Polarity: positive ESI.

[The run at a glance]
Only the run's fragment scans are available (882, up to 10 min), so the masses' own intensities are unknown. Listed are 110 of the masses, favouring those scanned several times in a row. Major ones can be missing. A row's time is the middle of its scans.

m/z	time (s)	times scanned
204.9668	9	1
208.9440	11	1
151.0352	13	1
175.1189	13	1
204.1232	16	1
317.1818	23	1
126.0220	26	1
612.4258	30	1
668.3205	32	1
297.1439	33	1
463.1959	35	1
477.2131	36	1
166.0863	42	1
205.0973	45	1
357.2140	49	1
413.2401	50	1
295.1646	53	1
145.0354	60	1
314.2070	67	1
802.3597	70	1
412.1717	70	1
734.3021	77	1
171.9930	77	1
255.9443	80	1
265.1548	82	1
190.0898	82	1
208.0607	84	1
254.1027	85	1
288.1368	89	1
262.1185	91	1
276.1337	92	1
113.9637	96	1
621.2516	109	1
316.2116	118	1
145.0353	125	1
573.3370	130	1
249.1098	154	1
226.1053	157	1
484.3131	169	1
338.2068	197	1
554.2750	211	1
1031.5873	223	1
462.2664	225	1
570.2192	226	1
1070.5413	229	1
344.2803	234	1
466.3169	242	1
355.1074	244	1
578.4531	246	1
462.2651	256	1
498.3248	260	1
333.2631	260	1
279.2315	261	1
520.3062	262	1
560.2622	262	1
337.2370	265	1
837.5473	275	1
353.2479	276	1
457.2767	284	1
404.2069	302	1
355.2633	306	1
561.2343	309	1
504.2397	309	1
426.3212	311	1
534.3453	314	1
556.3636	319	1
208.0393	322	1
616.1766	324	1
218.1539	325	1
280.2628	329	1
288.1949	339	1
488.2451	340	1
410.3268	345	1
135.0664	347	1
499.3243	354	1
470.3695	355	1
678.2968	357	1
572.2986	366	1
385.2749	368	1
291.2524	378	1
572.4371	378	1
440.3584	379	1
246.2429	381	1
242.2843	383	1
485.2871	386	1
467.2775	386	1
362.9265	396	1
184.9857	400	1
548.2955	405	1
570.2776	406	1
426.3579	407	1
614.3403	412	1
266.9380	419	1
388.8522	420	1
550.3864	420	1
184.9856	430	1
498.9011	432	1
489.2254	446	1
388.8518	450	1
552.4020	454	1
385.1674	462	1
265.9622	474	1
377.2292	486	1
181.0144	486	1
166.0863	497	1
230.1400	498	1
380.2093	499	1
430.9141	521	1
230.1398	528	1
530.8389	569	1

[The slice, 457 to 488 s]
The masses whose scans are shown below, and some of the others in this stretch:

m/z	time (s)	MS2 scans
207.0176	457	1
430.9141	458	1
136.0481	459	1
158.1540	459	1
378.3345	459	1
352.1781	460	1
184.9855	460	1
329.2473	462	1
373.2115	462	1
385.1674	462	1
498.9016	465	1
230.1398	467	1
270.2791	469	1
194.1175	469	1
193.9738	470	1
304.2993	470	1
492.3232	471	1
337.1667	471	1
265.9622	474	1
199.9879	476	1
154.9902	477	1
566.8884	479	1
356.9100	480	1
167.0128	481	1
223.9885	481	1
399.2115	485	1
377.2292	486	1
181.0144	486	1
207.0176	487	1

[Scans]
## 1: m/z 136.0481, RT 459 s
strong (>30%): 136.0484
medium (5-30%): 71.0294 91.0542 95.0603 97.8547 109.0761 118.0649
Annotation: Tentative composition C4H7N3NaO+. Another ion of the same compound would help confirm this.

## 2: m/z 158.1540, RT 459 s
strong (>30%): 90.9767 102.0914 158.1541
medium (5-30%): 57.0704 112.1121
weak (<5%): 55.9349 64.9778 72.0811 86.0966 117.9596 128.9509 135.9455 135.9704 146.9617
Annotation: Ion C9H20NO+, likely [M+H]+ of C9H19NO; structure open. Estimated probability 0.90.
Peak assignments: m/z 158.1541 C9H20NO+ precursor; m/z 112.1121 C7H14N+; m/z 102.0914 C5H12NO+; m/z 86.0966 C5H12N+; m/z 72.0811 C4H10N+; m/z 57.0704 C4H9+

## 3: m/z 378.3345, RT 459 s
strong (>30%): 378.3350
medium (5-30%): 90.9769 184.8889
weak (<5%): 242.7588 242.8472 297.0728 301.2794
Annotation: The ion is C22H45NNaO2+. Another ion of the same compound would help confirm this.

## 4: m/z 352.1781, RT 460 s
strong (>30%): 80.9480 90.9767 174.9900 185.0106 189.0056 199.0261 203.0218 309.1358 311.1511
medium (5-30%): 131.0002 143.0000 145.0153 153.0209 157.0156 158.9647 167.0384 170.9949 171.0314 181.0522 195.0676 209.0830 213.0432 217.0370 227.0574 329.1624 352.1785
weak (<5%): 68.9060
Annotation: Likely metal adduct ion. Estimated probability 0.76.

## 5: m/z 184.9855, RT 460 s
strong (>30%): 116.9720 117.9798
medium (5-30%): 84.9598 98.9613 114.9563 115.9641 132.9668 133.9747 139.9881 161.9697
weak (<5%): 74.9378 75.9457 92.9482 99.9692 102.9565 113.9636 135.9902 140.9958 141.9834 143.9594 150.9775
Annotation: Likely inorganic or metal-containing ion. Estimated probability 0.80.

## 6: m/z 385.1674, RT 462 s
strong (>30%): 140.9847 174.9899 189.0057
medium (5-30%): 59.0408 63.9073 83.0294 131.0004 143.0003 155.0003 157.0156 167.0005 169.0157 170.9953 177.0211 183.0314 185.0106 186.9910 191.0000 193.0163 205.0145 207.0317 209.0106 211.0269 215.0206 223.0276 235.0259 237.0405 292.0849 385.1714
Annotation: Probably not a sample metabolite as such: nickel adduct ion, NiC14H35N2O4S+. Estimated probability 0.56.

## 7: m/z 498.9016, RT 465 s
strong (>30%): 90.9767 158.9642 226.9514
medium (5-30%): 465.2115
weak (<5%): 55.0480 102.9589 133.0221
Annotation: Likely salt cluster ion. Estimated probability 0.96.

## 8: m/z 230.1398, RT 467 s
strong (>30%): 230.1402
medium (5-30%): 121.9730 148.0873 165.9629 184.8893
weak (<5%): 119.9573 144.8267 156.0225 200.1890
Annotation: Tentative composition C12H16N5+. Another ion of the same compound would help confirm this.

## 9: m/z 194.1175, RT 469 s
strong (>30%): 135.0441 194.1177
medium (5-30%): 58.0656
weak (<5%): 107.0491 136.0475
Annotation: [M]+ of C11H16NO2; best candidate, uncertain: (4-carboxyphenyl)methyl-trimethylazanium, C[N+](C)(C)Cc1ccc(C(=O)O)cc1. Estimated probability 0.58.
Peak assignments: m/z 194.1177 C11H16NO2+ precursor; m/z 135.0441 C8H7O2+; m/z 107.0491 C7H7O+; m/z 58.0656 C3H8N+
Ranked candidates for C11H16NO2 [M]+: (4-carboxyphenyl)methyl-trimethylazanium, C[N+](C)(C)Cc1ccc(C(=O)O)cc1, p=0.58; (3-carboxyphenyl)methyl-trimethylazanium, C[N+](C)(C)Cc1cccc(C(=O)O)c1, p=0.06; something else, p=0.36

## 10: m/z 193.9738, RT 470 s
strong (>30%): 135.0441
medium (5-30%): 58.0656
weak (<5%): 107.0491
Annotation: Likely inorganic or metal-containing ion. A better scan would help confirm this. Estimated probability 0.78.

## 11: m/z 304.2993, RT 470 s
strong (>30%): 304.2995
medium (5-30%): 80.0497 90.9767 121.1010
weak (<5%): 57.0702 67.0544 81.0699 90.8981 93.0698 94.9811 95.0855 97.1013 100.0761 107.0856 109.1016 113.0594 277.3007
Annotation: [M]+ of C21H38N; probably Cetylpyridinium, CCCCCCCCCCCCCCCC[n+]1ccccc1 or a near isomer. Estimated probability 0.82. Class: Pyridines and derivatives. A better scan would help confirm this.
Peak assignments: m/z 304.2995 C21H38N+ precursor; m/z 121.1010 C9H13+; m/z 109.1016 C8H13+; m/z 107.0856 C8H11+; m/z 97.1013 C7H13+; m/z 95.0855 C7H11+; m/z 93.0698 C7H9+; m/z 81.0699 C6H9+; m/z 80.0497 C5H6N+; m/z 67.0544 C5H7+; m/z 57.0702 C4H9+

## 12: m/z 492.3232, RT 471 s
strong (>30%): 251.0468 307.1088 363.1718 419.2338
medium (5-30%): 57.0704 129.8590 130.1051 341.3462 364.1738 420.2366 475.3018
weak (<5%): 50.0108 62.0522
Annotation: [M+NH4]+ of C28H43O4P; best candidate, uncertain: bis(2,4-ditert-butylphenyl) hydrogen phosphate, CC(C)(C)c1ccc(OP(=O)(O)Oc2ccc(C(C)(C)C)cc2C(C)(C)C)c(C(C)(C)C)c1. Estimated probability 0.64. Class: Organic phosphoric acids and derivatives.
Peak assignments: m/z 419.2338 C24H36O4P+; m/z 363.1718 C20H28O4P+; m/z 307.1088 C16H20O4P+; m/z 251.0468 C12H12O4P+; m/z 57.0704 C4H9+
Ranked candidates for C28H43O4P [M+NH4]+: bis(2,4-ditert-butylphenyl) hydrogen phosphate, CC(C)(C)c1ccc(OP(=O)(O)Oc2ccc(C(C)(C)C)cc2C(C)(C)C)c(C(C)(C)C)c1, p=0.64; bis(2,6-ditert-butylphenyl) hydrogen phosphate, CC(C)(C)c1cccc(C(C)(C)C)c1OP(=O)(O)Oc1c(C(C)(C)C)cccc1C(C)(C)C, p=0.04; bis(3,5-ditert-butylphenyl) hydrogen phosphate, CC(C)(C)c1cc(OP(=O)(O)Oc2cc(C(C)(C)C)cc(C(C)(C)C)c2)cc(C(C)(C)C)c1, p=0.03; something else, p=0.29

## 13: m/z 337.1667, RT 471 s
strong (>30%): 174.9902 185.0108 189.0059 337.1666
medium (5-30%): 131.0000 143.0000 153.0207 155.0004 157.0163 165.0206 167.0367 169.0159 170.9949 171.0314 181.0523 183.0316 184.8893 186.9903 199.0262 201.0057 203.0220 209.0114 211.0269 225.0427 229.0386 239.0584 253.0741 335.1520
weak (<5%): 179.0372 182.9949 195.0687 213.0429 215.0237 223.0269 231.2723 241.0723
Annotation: Likely metal adduct ion. Estimated probability 0.88.

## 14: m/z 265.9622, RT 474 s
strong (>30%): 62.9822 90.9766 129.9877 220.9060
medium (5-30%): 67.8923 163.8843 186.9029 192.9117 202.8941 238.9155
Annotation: Likely inorganic or metal-containing ion. Estimated probability 0.80.

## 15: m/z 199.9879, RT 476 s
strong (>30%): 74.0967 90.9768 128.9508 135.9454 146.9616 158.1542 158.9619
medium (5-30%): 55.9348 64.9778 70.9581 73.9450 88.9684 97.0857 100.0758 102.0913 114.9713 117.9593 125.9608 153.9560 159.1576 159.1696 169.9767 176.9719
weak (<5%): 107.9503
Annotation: Likely inorganic or metal-containing ion. Estimated probability 0.80.

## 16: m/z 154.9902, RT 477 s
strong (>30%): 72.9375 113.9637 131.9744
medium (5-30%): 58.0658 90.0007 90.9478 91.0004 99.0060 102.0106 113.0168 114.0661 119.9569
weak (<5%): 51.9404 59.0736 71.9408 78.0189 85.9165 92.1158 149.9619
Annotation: Probably not a sample metabolite as such: iron adduct ion, FeC4H7N2O+. Estimated probability 0.91.

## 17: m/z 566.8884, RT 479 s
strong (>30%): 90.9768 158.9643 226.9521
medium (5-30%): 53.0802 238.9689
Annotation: Likely salt cluster ion. Estimated probability 0.80.

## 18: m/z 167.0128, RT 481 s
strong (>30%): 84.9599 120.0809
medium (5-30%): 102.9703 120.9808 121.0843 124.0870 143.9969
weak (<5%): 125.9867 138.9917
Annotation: Probably not a sample metabolite as such: calcium adduct ion, CaC5H7N2O2+. Estimated probability 0.86.

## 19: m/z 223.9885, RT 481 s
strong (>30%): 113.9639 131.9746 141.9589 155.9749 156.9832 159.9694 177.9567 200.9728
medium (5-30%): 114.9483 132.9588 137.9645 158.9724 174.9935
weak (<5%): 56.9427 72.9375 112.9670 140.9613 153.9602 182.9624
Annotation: Likely inorganic or metal-containing ion. Estimated probability 0.80.

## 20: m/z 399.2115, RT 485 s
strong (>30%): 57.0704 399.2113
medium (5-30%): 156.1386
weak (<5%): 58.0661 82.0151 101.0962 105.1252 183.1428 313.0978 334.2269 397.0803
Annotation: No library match. No formula scored well. Fragments with one fitting formula: 156.1386 C9H18NO+, 101.0962 C6H13O+, 57.0704 C4H9+.

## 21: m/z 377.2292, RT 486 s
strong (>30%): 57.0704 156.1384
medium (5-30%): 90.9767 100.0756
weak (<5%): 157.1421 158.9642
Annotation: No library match. Ranked ion formulas (unconfirmed): C17H33N2O7+ 0.10. Fragments with one fitting formula: 156.1384 C9H18NO+, 100.0756 C5H10NO+, 57.0704 C4H9+.

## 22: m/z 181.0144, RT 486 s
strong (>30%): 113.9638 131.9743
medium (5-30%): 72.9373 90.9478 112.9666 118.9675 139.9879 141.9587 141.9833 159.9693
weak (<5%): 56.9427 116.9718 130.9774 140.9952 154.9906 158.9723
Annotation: Likely inorganic or metal-containing ion. Estimated probability 0.80.

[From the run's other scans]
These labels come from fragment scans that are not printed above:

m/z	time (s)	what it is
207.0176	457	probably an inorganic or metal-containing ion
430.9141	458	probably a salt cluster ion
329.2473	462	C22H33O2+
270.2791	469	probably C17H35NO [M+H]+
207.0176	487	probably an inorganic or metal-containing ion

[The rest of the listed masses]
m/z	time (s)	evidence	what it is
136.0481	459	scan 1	tentatively C4H7N3NaO+
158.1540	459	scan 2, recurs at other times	probably C9H19NO [M+H]+ (perhaps background, or a peak's tail)
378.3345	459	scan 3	probably C22H45NNaO2+
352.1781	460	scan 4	probably a metal adduct ion
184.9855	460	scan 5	probably an inorganic or metal-containing ion
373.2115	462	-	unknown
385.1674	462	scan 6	probably a nickel adduct ion
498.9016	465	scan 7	probably a salt cluster ion
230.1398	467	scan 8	tentatively C12H16N5+
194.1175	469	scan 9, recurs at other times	tentatively (4-carboxyphenyl)methyl-trimethylazanium, C11H16NO2 [M]+, usually a lab contaminant (perhaps background, or a peak's tail)
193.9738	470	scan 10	probably an inorganic or metal-containing ion
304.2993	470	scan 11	likely Cetylpyridinium or an isomer, C21H38N [M]+, usually a lab contaminant
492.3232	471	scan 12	tentatively bis(2,4-ditert-butylphenyl) hydrogen phosphate, C28H43O4P [M+NH4]+, usually a lab contaminant
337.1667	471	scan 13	probably a metal adduct ion
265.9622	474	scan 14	probably an inorganic or metal-containing ion
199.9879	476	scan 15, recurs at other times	probably an inorganic or metal-containing ion (perhaps background, or a peak's tail)
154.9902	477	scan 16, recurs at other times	probably an iron adduct ion (perhaps background, or a peak's tail)
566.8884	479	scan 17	probably a salt cluster ion
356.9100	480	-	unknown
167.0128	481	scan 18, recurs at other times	probably a calcium adduct ion (perhaps background, or a peak's tail)
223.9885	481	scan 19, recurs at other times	probably an inorganic or metal-containing ion (perhaps background, or a peak's tail)
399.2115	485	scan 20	unknown
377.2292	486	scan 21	unknown
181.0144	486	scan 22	probably an inorganic or metal-containing ion